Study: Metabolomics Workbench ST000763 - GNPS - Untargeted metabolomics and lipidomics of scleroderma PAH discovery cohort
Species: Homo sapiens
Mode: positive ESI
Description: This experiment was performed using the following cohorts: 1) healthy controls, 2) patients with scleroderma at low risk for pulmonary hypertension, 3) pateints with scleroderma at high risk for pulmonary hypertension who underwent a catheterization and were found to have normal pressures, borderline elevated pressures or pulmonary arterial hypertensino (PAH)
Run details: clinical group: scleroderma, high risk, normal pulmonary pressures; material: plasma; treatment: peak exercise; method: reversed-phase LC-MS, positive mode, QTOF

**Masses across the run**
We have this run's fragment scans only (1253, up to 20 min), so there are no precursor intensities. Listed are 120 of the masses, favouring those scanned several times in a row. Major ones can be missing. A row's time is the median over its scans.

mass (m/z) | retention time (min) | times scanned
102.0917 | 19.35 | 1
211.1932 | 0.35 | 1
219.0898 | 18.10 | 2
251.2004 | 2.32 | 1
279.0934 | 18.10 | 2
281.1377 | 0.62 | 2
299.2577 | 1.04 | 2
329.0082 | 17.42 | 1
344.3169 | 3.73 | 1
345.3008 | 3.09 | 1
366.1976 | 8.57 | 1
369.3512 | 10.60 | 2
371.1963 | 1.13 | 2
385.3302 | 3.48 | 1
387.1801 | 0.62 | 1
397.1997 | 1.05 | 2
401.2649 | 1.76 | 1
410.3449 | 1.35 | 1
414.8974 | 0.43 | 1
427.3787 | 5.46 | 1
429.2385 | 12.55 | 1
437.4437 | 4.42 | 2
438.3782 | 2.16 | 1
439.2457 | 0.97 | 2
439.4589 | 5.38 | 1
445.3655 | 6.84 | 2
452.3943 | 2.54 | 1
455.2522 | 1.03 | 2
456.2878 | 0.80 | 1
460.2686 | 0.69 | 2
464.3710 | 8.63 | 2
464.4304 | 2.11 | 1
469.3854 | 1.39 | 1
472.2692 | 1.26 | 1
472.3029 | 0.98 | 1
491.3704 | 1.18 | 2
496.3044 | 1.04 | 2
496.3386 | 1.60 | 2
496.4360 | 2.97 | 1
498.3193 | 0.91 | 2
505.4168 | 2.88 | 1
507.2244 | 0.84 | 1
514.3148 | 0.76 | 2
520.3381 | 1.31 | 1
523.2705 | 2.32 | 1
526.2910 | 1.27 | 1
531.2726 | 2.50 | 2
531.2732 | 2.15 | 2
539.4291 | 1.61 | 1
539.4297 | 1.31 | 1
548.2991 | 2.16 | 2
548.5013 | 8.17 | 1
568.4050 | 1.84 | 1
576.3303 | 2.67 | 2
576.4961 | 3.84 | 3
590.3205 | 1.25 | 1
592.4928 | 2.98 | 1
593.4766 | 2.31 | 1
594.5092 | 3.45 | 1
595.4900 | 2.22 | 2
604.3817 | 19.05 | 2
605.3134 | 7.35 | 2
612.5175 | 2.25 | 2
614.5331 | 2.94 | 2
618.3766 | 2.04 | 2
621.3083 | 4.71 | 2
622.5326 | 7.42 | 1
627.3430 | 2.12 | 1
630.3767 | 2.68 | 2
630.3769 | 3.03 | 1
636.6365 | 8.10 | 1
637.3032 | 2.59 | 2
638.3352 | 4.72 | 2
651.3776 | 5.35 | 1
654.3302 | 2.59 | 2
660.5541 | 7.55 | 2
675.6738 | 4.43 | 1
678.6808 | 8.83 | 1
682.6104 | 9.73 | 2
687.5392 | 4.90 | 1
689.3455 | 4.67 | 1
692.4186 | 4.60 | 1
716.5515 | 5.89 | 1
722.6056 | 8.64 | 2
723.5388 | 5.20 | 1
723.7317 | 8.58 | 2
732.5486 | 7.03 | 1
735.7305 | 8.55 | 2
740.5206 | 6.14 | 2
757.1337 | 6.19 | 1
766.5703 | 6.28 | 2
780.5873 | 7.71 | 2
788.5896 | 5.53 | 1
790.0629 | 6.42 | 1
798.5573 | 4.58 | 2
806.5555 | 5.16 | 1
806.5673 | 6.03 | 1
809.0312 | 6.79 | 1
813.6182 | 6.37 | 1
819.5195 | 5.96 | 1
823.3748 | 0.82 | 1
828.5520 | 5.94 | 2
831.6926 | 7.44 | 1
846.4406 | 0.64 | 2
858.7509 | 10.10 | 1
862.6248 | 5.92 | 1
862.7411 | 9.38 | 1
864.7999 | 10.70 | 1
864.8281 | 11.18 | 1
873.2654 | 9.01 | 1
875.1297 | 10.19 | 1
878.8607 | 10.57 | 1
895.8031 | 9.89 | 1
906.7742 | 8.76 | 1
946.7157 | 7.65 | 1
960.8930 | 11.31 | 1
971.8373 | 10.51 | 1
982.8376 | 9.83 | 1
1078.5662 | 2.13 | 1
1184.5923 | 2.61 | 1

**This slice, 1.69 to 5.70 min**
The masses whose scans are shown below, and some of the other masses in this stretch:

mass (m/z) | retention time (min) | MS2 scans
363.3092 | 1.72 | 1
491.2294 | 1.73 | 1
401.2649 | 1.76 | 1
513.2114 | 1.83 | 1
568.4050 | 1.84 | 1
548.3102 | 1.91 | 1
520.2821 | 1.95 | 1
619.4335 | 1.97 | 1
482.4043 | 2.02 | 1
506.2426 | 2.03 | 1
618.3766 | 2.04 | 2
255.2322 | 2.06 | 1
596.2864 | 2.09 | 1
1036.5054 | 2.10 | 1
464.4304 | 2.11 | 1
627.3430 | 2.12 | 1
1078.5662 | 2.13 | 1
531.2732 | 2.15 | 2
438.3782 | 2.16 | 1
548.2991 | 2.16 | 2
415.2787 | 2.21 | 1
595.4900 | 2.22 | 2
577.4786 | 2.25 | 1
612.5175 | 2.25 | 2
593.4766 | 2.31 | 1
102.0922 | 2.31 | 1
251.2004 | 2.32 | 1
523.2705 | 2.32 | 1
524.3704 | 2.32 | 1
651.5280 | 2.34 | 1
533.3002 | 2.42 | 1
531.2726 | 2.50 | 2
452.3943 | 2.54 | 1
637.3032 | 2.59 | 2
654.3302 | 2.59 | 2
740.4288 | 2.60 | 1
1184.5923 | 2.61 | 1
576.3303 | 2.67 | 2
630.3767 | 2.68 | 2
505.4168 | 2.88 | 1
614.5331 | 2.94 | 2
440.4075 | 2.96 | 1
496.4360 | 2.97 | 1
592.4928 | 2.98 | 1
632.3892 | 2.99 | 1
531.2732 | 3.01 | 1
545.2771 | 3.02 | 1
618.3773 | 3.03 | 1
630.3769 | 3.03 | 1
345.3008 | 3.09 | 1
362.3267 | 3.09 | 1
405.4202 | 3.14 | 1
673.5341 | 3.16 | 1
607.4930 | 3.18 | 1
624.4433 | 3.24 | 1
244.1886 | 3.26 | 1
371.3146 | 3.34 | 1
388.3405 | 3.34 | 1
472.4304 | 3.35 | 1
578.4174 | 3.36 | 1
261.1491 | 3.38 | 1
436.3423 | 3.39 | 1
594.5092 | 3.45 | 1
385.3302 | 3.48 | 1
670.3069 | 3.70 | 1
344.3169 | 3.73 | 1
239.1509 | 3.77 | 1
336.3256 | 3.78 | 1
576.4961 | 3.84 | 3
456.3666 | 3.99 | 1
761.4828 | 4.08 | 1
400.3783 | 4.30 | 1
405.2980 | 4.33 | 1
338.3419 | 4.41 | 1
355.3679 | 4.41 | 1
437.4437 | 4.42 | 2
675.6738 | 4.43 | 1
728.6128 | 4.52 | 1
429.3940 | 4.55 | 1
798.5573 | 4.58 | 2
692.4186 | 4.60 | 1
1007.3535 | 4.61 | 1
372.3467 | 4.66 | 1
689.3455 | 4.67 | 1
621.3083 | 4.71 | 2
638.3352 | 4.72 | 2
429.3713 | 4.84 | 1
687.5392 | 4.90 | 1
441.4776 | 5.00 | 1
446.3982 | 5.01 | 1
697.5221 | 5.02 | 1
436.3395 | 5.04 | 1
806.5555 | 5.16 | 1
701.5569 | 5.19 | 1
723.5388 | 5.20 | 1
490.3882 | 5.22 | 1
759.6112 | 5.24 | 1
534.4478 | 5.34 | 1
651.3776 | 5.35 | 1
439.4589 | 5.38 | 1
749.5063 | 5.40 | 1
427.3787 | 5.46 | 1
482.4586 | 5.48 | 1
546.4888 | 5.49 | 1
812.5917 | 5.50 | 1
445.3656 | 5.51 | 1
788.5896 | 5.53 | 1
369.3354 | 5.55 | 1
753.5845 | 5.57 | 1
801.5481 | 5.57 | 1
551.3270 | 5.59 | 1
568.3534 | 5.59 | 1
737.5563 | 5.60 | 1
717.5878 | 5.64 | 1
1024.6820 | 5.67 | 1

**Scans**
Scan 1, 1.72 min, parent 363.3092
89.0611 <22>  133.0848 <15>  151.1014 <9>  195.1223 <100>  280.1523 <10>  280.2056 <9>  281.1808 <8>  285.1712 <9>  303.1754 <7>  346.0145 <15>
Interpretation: [M+H]+ of C20H42O5; a weak lead is 3,6,9,12-Tetraoxatetracosan-1-ol, CCCCCCCCCCCCOCCOCCOCCOCCO or something close to it. Estimated probability 0.59. Likely class: Organooxygen compounds.
Candidates for C20H42O5 [M+H]+, with the chance of each: 3,6,9,12-Tetraoxatetracosan-1-ol, CCCCCCCCCCCCOCCOCCOCCOCCO (0.37) | 2-[2-[2-[2-(3-methylundecoxy)ethoxy]ethoxy]ethoxy]ethanol, CCCCCCCCC(C)CCOCCOCCOCCOCCO (0.04) | 2-[2-[2-(2-dodecan-5-yloxyethoxy)ethoxy]ethoxy]ethanol, CCCCCCCC(CCCC)OCCOCCOCCOCCO (0.03) | other (0.56)
Fragment ions: 195.1223: C8H19O5+

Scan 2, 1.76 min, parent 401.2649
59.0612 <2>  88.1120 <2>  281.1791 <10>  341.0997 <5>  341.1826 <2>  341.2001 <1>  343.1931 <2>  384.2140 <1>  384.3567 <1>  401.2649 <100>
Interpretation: Elutes with scan 1, and the two masses fit one molecule, C20H42O5, as [M+H]+ there and [M+K]+ here. Going by this scan only: By mass alone: 88.1120 C5H14N+, 59.0612 C2H7N2+. No confident formula. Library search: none.

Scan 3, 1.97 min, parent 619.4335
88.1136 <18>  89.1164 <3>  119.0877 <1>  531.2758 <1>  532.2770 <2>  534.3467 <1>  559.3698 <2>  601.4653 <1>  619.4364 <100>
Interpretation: Best ion formula, uncertain: C31H64NaO10+. This ion alone may not settle the call.

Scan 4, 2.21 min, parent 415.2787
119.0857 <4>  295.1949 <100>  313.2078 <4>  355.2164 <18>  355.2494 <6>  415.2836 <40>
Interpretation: Best ion formula, uncertain: C21H44KO5+. This ion alone may not settle the call. Much of the strong signal is not assigned to this ion.

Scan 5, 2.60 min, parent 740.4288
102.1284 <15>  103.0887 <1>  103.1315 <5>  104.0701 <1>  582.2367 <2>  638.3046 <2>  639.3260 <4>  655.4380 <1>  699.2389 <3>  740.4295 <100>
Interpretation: By mass alone: 104.0701 C4H10NO2+, 102.1284 C6H16N+. No confident formula. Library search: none.

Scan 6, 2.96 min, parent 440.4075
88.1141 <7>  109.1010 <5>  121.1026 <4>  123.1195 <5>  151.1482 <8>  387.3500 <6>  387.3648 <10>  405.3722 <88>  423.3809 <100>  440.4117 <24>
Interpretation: Mass differences fit H2O + NH3 to 405.3722. By mass alone: 151.1482 C11H19+. No confident formula. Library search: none.

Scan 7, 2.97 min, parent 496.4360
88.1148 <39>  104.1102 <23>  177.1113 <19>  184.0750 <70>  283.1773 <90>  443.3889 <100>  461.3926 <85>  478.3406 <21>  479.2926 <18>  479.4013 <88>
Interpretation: No confident formula. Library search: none.

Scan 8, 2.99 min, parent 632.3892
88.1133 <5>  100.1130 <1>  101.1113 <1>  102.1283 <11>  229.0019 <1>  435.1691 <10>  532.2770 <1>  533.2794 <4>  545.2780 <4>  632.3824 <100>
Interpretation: By mass alone: 102.1283 C6H16N+, 100.1130 C6H14N+. No confident formula. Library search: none.

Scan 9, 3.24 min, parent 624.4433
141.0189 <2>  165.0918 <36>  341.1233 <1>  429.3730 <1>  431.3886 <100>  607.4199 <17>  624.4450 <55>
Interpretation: Likely formula C35H58O8 ([M+NH4]+, ion C35H62NO8+). Estimated probability 1.00. Likely class: Prenol lipids.
Candidates for C35H58O8 [M+NH4]+, with the chance of each: Cc1c(C)c2c(c(C)c1OC1OC(C(=O)O)C(O)C(O)C1O)CCC(C)(CCCC(C)CCCC(C)CCCC(C)C)O2 (in silico) (0.23) | other (0.77)
Fragment ions: 165.0918: C10H13O2+ | 431.3886: C29H51O2+ | 607.4199: C35H59O8+ (NH3 lost) | 624.4450: C35H62NO8+ (precursor)

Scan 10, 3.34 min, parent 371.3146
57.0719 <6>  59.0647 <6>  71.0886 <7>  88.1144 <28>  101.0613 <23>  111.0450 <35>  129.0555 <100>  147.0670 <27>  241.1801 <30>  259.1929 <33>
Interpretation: C22H42O4, seen as [M+H]+. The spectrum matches Di(2-ethylhexyl) adipate, CCCCC(CC)COC(=O)CCCCC(=O)OCC(CC)CCCC (MSI level 2). Regioisomers cannot be ruled out by MS2. (Lipids and lipid-like molecules > Fatty Acyls).
Fragment ions: 111.0450: C6H7O2+ | 129.0555: C6H9O3+ | 241.1801: C14H25O3+ (*C(=O)CCCCC(=O)OCC(CC)CCCC)

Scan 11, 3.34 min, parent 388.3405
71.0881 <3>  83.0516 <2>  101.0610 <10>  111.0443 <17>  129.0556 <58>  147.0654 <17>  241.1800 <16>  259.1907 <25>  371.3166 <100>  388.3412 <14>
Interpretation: Elutes with scan 10, and the two masses fit one molecule, C22H42O4, as [M+H]+ there and [M+NH4]+ here. The ion is then C22H46NO4+.
Fragment ions: 111.0443: C6H7O2+ | 129.0556: C6H9O3+ | 147.0654: C6H11O4+ | 259.1907: C14H27O4+ | 371.3166: C22H43O4+ (NH3 lost) | 388.3412: C22H46NO4+ (precursor)

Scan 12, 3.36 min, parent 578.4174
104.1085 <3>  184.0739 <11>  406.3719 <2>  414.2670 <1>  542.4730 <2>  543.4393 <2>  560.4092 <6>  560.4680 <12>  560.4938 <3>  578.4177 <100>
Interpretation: LPC 22:1, C30H60NO7P, [M+H]+; lysophosphatidylcholine by its class-specific fragments.
Fragment ions: 184.0739: C5H15NO4P+ | 560.4092: C30H59NO6P+ (H2O lost) | 578.4177: C30H61NO7P+ (precursor)

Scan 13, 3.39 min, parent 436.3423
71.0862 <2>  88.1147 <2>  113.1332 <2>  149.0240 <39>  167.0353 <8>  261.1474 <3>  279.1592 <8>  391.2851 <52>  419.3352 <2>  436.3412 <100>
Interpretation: Likely formula C26H42O4 ([M+NH4]+, ion C26H46NO4+). Estimated probability 0.94. Likely class: Benzene and substituted derivatives.
Fragment ions: 71.0862: C5H11+ | 149.0240: C8H5O3+ | 279.1592: C16H23O4+ | 391.2851: C24H39O4+ (C2H7N lost) | 436.3412: C26H46NO4+ (precursor)

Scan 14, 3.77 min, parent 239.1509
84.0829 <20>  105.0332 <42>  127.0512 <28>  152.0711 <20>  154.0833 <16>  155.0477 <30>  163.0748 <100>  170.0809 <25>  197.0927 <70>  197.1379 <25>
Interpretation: By mass alone: 152.0711 C8H10NO2+. No confident formula. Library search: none.

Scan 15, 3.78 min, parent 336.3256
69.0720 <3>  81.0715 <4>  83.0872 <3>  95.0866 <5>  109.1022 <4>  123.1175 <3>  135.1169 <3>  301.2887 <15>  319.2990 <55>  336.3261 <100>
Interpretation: Composition C22H42NO+; not identified further. Estimated probability 0.99.
Fragment ions: 95.0866: C7H11+ | 109.1022: C8H13+ | 123.1175: C9H15+ | 135.1169: C10H15+ | 301.2887: C22H37+ (H2O + NH3 lost) | 319.2990: C22H39O+ (NH3 lost) | 336.3261: C22H42NO+ (precursor)

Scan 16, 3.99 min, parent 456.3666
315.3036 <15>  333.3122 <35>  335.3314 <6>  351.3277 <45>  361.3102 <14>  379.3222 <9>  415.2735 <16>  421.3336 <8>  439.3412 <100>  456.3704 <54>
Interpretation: Likely formula C26H46O5 ([M+NH4]+, ion C26H50NO5+). Estimated probability 0.97.
Candidates for C26H46O5 [M+NH4]+, with the chance of each: CCCCCCCCCCCCCCCCCC=C1CC(CO)(COC(C)=O)OC1=O (0.46) | other (0.54)
Fragment ions: 315.3036: C23H39+ | 335.3314: C23H43O+ | 351.3277: C23H43O2+ | 361.3102: C24H41O2+ | 379.3222: C24H43O3+ (C2H7NO2 lost) | 421.3336: C26H45O4+ (H2O + NH3 lost) | 439.3412: C26H47O5+ (NH3 lost) | 456.3704: C26H50NO5+ (precursor)

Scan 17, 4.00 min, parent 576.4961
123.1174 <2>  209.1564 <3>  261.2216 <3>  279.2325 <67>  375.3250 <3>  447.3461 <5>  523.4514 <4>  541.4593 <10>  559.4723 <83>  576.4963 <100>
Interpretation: Likely formula C36H62O4 ([M+NH4]+, ion C36H66NO4+). Estimated probability 0.98. Likely class: Fatty Acyls.
Fragment ions: 279.2325: C18H31O2+ | 447.3461: C28H47O4+ | 523.4514: C36H59O2+ (2 H2O + NH3 lost) | 559.4723: C36H63O4+ (NH3 lost) | 576.4963: C36H66NO4+ (precursor)

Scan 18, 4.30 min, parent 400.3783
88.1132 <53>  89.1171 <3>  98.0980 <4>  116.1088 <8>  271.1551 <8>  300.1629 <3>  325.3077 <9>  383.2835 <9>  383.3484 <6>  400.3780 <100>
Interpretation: Likely formula C24H49NO3 ([M+H]+, ion C24H50NO3+). Estimated probability 0.94. Likely class: Fatty Acyls.
Candidates for C24H49NO3 [M+H]+, with the chance of each: N,N-bis(3-hydroxypropyl)octadecanamide, CCCCCCCCCCCCCCCCCC(=O)N(CCCO)CCCO (0.10) | N,N-bis(2-hydroxypropyl)octadecanamide, CCCCCCCCCCCCCCCCCC(=O)N(CC(C)O)CC(C)O (0.04) | other (0.86)
Fragment ions: 88.1132: C5H14N+ | 400.3780: C24H50NO3+ (precursor)

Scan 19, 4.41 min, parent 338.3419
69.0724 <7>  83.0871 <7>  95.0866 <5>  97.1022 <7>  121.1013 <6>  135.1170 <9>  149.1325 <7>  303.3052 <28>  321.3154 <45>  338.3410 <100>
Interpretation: Composition C22H44NO+; not identified further. Estimated probability 1.00. Likely class: Fatty Acyls.
Fragment ions: 95.0866: C7H11+ | 97.1022: C7H13+ | 121.1013: C9H13+ | 135.1170: C10H15+ | 149.1325: C11H17+ | 303.3052: C22H39+ (H2O + NH3 lost) | 321.3154: C22H41O+ (NH3 lost) | 338.3410: C22H44NO+ (precursor)

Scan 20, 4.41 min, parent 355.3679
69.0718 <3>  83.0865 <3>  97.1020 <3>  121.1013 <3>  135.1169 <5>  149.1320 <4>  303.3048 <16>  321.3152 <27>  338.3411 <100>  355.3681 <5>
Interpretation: Best ion formula, uncertain: C22H47N2O+. Estimated probability 0.81.
Fragment ions: 135.1169: C10H15+ | 338.3411: C22H44NO+ (NH3 lost) | 355.3681: C22H47N2O+ (precursor)

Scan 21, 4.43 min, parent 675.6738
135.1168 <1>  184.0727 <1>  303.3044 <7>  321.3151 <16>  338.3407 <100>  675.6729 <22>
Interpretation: Composition C44H87N2O2+; not identified further. Estimated probability 0.98. Likely class: Fatty Acyls.
Fragment ions: 303.3044: C22H39+ | 321.3151: C22H41O+ | 338.3407: C22H44NO+ | 675.6729: C44H87N2O2+ (precursor)

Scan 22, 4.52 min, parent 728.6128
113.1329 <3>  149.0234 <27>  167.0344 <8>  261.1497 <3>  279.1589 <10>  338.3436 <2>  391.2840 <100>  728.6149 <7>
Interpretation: Tentative formulas, best first: C46H82NO5+ 0.31. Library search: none.

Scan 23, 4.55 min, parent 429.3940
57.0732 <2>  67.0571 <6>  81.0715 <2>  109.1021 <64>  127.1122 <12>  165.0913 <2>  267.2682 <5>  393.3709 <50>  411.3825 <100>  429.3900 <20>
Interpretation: Likely formula C26H52O4 ([M+H]+, ion C26H53O4+). Estimated probability 1.00. Likely class: Fatty Acyls.
Fragment ions: 109.1021: C8H13+ | 127.1122: C8H15O+ | 267.2682: C18H35O+ | 411.3825: C26H51O3+ (H2O lost) | 429.3900: C26H53O4+ (precursor)

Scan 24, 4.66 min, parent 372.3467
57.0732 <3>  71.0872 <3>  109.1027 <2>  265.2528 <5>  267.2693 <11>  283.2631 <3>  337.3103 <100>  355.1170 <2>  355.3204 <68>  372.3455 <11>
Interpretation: Likely formula C22H42O3 ([M+NH4]+, ion C22H46NO3+). Estimated probability 0.94.
Fragment ions: 267.2693: C18H35O+ | 337.3103: C22H41O2+ (H2O + NH3 lost) | 355.3204: C22H43O3+ (NH3 lost) | 372.3455: C22H46NO3+ (precursor)

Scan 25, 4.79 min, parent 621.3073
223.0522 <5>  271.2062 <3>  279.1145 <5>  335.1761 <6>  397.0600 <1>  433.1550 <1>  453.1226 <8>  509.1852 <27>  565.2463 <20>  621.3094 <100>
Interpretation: Likely formula C33H50O7P2 ([M+H]+, ion C33H51O7P2+). Estimated probability 0.93. Likely class: Benzene and substituted derivatives.
Fragment ions: 223.0522: C11H12O3P+ | 271.2062: C19H27O+ | 279.1145: C15H20O3P+ | 397.0600: C17H19O7P2+ | 433.1550: C19H31O7P2+ | 453.1226: C21H27O7P2+ | 509.1852: C25H35O7P2+ | 565.2463: C29H43O7P2+ (C4H8 lost) | 621.3094: C33H51O7P2+ (precursor)

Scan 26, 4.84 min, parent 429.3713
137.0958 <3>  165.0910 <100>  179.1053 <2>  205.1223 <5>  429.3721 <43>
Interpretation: Composition C29H49O2+; not identified further. Estimated probability 0.94.
Fragment ions: 165.0910: C10H13O2+ | 205.1223: C13H17O2+ | 429.3721: C29H49O2+ (precursor)

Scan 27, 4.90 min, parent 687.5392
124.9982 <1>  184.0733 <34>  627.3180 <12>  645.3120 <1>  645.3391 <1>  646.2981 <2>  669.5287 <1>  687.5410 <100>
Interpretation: Fragments are those of a sphingomyelin. Mass fits SM 33:2;O2, C38H75N2O6P, as [M+H]+.
Fragment ions: 184.0733: C5H15NO4P+ | 687.5410: C38H76N2O6P+ (precursor)

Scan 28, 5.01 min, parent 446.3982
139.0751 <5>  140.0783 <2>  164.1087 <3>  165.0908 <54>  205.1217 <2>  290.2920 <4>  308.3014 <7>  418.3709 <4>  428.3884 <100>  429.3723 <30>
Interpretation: Best ion formula, uncertain: C29H52NO2+. This ion alone may not settle the call. Estimated probability 0.66.
Fragment ions: 139.0751: C8H11O2+ | 165.0908: C10H13O2+ | 428.3884: C29H50NO+ (H2O lost) | 429.3723: C29H49O2+ (NH3 lost)

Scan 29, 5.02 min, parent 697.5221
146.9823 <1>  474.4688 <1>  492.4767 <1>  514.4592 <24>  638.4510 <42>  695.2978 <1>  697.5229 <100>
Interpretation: [M+Na]+ of SM 32:1;O2, C37H75N2O6P. Estimated probability 0.96.
Fragment ions: 514.4592: C32H61NNaO2+ | 638.4510: C34H66NNaO6P+ (C3H9N lost) | 697.5229: C37H75N2NaO6P+ (precursor)

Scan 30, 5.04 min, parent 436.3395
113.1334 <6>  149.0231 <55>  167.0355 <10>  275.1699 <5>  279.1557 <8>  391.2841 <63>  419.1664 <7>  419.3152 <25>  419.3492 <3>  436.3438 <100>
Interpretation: Likely formula C26H42O4 ([M+NH4]+, ion C26H46NO4+). Estimated probability 0.93. Likely class: Benzene and substituted derivatives.
Fragment ions: 113.1334: C8H17+ | 149.0231: C8H5O3+ | 391.2841: C24H39O4+ (C2H7N lost) | 419.3152: C26H43O4+ (NH3 lost) | 436.3438: C26H46NO4+ (precursor)

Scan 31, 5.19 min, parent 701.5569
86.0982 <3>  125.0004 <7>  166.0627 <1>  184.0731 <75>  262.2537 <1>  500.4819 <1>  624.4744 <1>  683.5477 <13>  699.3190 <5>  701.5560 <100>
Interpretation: Fragments are those of a sphingomyelin. Mass fits SM 34:2;O2, C39H77N2O6P, as [M+H]+.
Fragment ions: 125.0004: C2H6O4P+ | 184.0731: C5H15NO4P+ | 683.5477: C39H76N2O5P+ (H2O lost) | 701.5560: C39H78N2O6P+ (precursor)

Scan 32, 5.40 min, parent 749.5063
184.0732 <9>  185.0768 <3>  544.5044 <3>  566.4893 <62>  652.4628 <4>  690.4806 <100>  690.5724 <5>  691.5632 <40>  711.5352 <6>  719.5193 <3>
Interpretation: Tentatively the lipid PS 32:2 (C38H70NO10P, [M+NH4]+). Estimated probability 0.62.
Fragment ions: 184.0732: C5H15NO4P+ | 566.4893: C31H69NO5P+

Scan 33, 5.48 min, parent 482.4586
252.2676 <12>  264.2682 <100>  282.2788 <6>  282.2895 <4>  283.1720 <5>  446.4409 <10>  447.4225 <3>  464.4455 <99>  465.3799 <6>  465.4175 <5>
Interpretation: Tentative: Cer 18:1;O2/12:0 (C30H59NO3, [M+H]+). Double-bond positions are not determined. (ceramide).
Fragment ions: 252.2676: C17H34N+ | 264.2682: C18H34N+ | 282.2788: C18H36NO+

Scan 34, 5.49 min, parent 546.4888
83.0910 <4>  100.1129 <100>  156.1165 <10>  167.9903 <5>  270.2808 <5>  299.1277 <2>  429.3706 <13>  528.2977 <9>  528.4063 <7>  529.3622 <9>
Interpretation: By mass alone: 100.1129 C6H14N+. Tentative formulas, best first: C35H64NO3+ 0.19. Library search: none.

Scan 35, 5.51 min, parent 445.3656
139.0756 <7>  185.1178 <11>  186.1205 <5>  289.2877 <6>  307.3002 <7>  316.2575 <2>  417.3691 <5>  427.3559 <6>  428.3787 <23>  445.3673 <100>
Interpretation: Composition C29H49O3+; not identified further. A better scan would help confirm this.

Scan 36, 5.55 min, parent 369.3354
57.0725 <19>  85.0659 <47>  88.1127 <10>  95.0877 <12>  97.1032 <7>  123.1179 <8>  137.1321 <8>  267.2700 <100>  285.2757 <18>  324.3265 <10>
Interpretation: By mass alone: 137.1321 C10H17+, 123.1179 C9H15+, 88.1127 C5H14N+, 85.0659 C5H9O+. No confident formula. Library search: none.

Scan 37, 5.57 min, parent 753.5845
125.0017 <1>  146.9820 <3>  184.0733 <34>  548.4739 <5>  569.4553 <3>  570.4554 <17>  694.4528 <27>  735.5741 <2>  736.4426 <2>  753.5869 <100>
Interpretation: Likely formula C43H81N2O6P ([M+H]+, ion C43H82N2O6P+). Estimated probability 0.82.
Fragment ions: 184.0733: C5H15NO4P+ | 753.5869: C43H82N2O6P+ (precursor)

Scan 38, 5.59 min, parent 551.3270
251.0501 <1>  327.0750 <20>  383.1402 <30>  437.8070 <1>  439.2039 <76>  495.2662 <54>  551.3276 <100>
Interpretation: Tentatively bis(2,4-ditert-butylphenyl) phenyl phosphate, CC(C)(C)c1ccc(OP(=O)(Oc2ccccc2)Oc2ccc(C(C)(C)C)cc2C(C)(C)C)c(C(C)(C)C)c1 (C34H47O4P, [M+H]+). Estimated probability 0.55. Likely class: Organic phosphoric acids and derivatives.
Candidates for C34H47O4P [M+H]+, with the chance of each: bis(2,4-ditert-butylphenyl) phenyl phosphate, CC(C)(C)c1ccc(OP(=O)(Oc2ccccc2)Oc2ccc(C(C)(C)C)cc2C(C)(C)C)c(C(C)(C)C)c1 (0.55) | other (0.45)
Fragment ions: 383.1402: C22H24O4P+ | 439.2039: C26H32O4P+ | 495.2662: C30H40O4P+ (C4H8 lost) | 551.3276: C34H48O4P+ (precursor)

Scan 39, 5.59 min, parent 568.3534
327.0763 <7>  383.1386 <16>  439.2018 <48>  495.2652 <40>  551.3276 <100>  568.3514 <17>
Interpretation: Comes out with scan 38, and the two masses fit one molecule, C34H47O4P, as [M+H]+ there and [M+NH4]+ here. The ion is then C34H51NO4P+.
Candidates for C34H47O4P [M+NH4]+, with the chance of each: bis(2,4-ditert-butylphenyl) phenyl phosphate, CC(C)(C)c1ccc(OP(=O)(Oc2ccccc2)Oc2ccc(C(C)(C)C)cc2C(C)(C)C)c(C(C)(C)C)c1 (0.22) | CC(C)(C)c1ccc(OP(=O)(Oc2ccc(C(C)(C)C)cc2)Oc2ccc(C(C)(C)C)cc2C(C)(C)C)cc1 (in silico) (0.12) | other (0.66)
Fragment ions: 439.2018: C26H32O4P+ | 495.2652: C30H40O4P+ (C4H11N lost) | 551.3276: C34H48O4P+ (NH3 lost) | 568.3514: C34H51NO4P+ (precursor)

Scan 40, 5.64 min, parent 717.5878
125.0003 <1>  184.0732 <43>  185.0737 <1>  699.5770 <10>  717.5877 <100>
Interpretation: [M+H]+ of SM 35:1;O2, C40H81N2O6P. Estimated probability 0.98.
Fragment ions: 184.0732: C5H15NO4P+ | 717.5877: C40H82N2O6P+ (precursor)

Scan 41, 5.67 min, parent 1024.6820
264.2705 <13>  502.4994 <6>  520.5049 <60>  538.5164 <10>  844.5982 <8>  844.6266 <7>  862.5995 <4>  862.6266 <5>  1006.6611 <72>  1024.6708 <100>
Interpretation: Composition C52H98NO18+; not identified further.

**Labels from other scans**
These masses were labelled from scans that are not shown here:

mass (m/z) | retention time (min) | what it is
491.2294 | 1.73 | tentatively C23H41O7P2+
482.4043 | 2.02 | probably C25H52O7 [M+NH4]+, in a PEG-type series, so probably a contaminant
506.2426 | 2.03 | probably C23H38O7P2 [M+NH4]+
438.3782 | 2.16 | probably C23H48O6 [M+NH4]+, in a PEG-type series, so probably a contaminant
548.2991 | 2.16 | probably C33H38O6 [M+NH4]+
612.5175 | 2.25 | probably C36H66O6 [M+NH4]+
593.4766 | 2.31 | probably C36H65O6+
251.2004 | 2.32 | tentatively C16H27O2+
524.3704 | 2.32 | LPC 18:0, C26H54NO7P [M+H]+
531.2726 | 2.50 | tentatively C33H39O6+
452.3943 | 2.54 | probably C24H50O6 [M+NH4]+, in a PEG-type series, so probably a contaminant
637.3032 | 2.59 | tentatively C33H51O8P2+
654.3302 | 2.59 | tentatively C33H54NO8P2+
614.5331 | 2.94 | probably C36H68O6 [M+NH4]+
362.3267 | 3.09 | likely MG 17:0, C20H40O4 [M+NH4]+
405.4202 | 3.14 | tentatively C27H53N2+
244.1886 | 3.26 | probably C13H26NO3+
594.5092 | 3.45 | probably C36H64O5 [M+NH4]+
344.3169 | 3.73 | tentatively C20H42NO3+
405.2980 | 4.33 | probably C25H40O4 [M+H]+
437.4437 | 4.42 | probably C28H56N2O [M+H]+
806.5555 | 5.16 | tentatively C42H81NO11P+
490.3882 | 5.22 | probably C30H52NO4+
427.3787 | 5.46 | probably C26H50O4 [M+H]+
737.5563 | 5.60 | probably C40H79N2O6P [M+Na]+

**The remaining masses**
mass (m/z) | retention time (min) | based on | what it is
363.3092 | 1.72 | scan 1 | tentatively 3,6,9,12-Tetraoxatetracosan-1-ol or an isomer, C20H42O5 [M+H]+, usually a lab contaminant
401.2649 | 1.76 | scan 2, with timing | probably [M+K]+ of the molecule that gives 363.3092 (tentatively 3,6,9,12-Tetraoxatetracosan-1-ol or an isomer), usually a lab contaminant
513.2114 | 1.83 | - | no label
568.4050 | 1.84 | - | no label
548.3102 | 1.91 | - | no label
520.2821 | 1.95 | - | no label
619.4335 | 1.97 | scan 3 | tentatively C31H64NaO10+
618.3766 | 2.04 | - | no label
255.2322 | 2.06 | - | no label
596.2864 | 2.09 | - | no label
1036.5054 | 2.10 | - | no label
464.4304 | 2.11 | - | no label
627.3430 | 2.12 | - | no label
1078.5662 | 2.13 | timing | probably [2M+NH4]+ of the molecule that gives 548.2991 (C33H38O6)
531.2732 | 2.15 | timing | probably [M+H]+ of the molecule that gives 548.2991 (C33H38O6)
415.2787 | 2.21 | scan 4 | tentatively C21H44KO5+ (the spectrum may be mixed)
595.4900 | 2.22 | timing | probably [M+H]+ of the molecule that gives 612.5175 (C36H66O6)
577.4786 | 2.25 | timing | probably [M+H-H2O]+ of the molecule that gives 612.5175 (C36H66O6)
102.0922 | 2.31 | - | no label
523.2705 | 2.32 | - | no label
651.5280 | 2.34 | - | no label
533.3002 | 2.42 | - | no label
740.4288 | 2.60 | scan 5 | no label
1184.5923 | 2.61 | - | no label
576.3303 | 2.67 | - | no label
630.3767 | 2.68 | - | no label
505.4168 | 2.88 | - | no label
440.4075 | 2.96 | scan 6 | no label
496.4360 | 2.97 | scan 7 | no label
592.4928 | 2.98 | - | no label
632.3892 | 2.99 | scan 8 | no label
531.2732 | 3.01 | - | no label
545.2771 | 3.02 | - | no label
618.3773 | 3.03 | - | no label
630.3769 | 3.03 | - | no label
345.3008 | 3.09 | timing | probably [M+H]+ of the molecule that gives 362.3267 (likely MG 17:0)
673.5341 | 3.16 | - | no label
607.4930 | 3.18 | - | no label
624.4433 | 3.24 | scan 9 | probably C35H58O8 [M+NH4]+
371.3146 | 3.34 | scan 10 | putatively Di(2-ethylhexyl) adipate, C22H42O4 [M+H]+, usually a lab contaminant
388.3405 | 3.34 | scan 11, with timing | probably [M+NH4]+ of the molecule that gives 371.3146 (putatively Di(2-ethylhexyl) adipate), usually a lab contaminant
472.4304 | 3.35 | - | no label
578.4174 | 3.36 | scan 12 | LPC 22:1, C30H60NO7P [M+H]+
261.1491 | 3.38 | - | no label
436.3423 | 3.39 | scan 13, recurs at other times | probably C26H42O4 [M+NH4]+ (perhaps background, or a peak's tail)
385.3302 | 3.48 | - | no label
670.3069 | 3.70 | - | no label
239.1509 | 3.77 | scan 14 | no label
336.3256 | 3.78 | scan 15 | C22H42NO+
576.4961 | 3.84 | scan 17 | probably C36H62O4 [M+NH4]+
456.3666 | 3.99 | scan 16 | probably C26H46O5 [M+NH4]+
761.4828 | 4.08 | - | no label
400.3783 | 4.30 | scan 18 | probably C24H49NO3 [M+H]+
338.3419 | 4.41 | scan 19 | C22H44NO+
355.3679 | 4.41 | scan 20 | tentatively C22H47N2O+
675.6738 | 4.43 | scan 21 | C44H87N2O2+
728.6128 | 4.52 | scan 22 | no label
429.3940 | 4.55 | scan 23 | probably C26H52O4 [M+H]+
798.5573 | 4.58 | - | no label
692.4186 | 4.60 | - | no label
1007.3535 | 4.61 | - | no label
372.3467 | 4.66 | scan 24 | probably C22H42O3 [M+NH4]+
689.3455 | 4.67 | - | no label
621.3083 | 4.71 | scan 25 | probably C33H50O7P2 [M+H]+
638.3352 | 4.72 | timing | probably [M+NH4]+ of the molecule that gives 621.3083 (C33H50O7P2)
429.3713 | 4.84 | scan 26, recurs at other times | C29H49O2+ (perhaps background, or a peak's tail)
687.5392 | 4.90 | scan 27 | SM 33:2;O2, C38H75N2O6P [M+H]+
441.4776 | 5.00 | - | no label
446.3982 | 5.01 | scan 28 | tentatively C29H52NO2+
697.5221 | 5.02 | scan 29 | SM 32:1;O2, C37H75N2O6P [M+Na]+
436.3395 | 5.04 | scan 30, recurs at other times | probably C26H42O4 [M+NH4]+ (perhaps background, or a peak's tail)
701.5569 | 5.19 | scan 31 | SM 34:2;O2, C39H77N2O6P [M+H]+
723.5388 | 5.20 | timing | probably [M+Na]+ of the molecule that gives 701.5569 (SM 34:2;O2)
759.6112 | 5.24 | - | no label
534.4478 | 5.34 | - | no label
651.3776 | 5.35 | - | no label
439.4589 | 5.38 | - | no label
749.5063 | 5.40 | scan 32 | tentatively PS 32:2, C38H70NO10P [M+NH4]+
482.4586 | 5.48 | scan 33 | tentatively Cer 18:1;O2/12:0 or an isomer, C30H59NO3 [M+H]+
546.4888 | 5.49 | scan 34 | no label
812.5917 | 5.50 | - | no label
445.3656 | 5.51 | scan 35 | probably C29H49O3+
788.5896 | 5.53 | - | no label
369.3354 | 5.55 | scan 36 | no label
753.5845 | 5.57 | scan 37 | probably C43H81N2O6P [M+H]+
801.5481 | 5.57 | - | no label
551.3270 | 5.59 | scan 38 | tentatively bis(2,4-ditert-butylphenyl) phenyl phosphate, C34H47O4P [M+H]+, usually a lab contaminant
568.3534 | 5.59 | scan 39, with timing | probably [M+NH4]+ of the molecule that gives 551.3270 (tentatively bis(2,4-ditert-butylphenyl) phenyl phosphate), usually a lab contaminant
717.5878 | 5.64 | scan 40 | SM 35:1;O2, C40H81N2O6P [M+H]+
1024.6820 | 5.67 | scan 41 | probably C52H98NO18+

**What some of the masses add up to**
- At 1.72 min, 2 masses probably come from one molecule, tentatively 3,6,9,12-Tetraoxatetracosan-1-ol or an isomer (C20H42O5), usually a lab contaminant: 363.3092 [M+H]+ and 401.2649 [M+K]+.
- At 2.16 min, 3 masses probably come from one molecule, C33H38O6: 548.2991 [M+NH4]+, 531.2732 [M+H]+ and 1078.5662 [2M+NH4]+.
- At 2.25 min, 3 masses probably come from one molecule, C36H66O6: 612.5175 [M+NH4]+, 595.4900 [M+H]+ and 577.4786 [M+H-H2O]+.
- At 3.09 min, 2 masses probably come from one molecule, likely MG 17:0 (C20H40O4): 362.3267 [M+NH4]+ and 345.3008 [M+H]+.
- At 3.34 min, 2 masses probably come from one molecule, putatively Di(2-ethylhexyl) adipate (C22H42O4), usually a lab contaminant: 371.3146 [M+H]+ and 388.3405 [M+NH4]+.
- At 4.71 min, 2 masses probably come from one molecule, C33H50O7P2: 621.3083 [M+H]+ and 638.3352 [M+NH4]+.
- At 5.19 min, 2 masses probably come from one molecule, SM 34:2;O2 (C39H77N2O6P): 701.5569 [M+H]+ and 723.5388 [M+Na]+.
- At 5.59 min, 2 masses probably come from one molecule, tentatively bis(2,4-ditert-butylphenyl) phenyl phosphate (C34H47O4P), usually a lab contaminant: 551.3270 [M+H]+ and 568.3534 [M+NH4]+.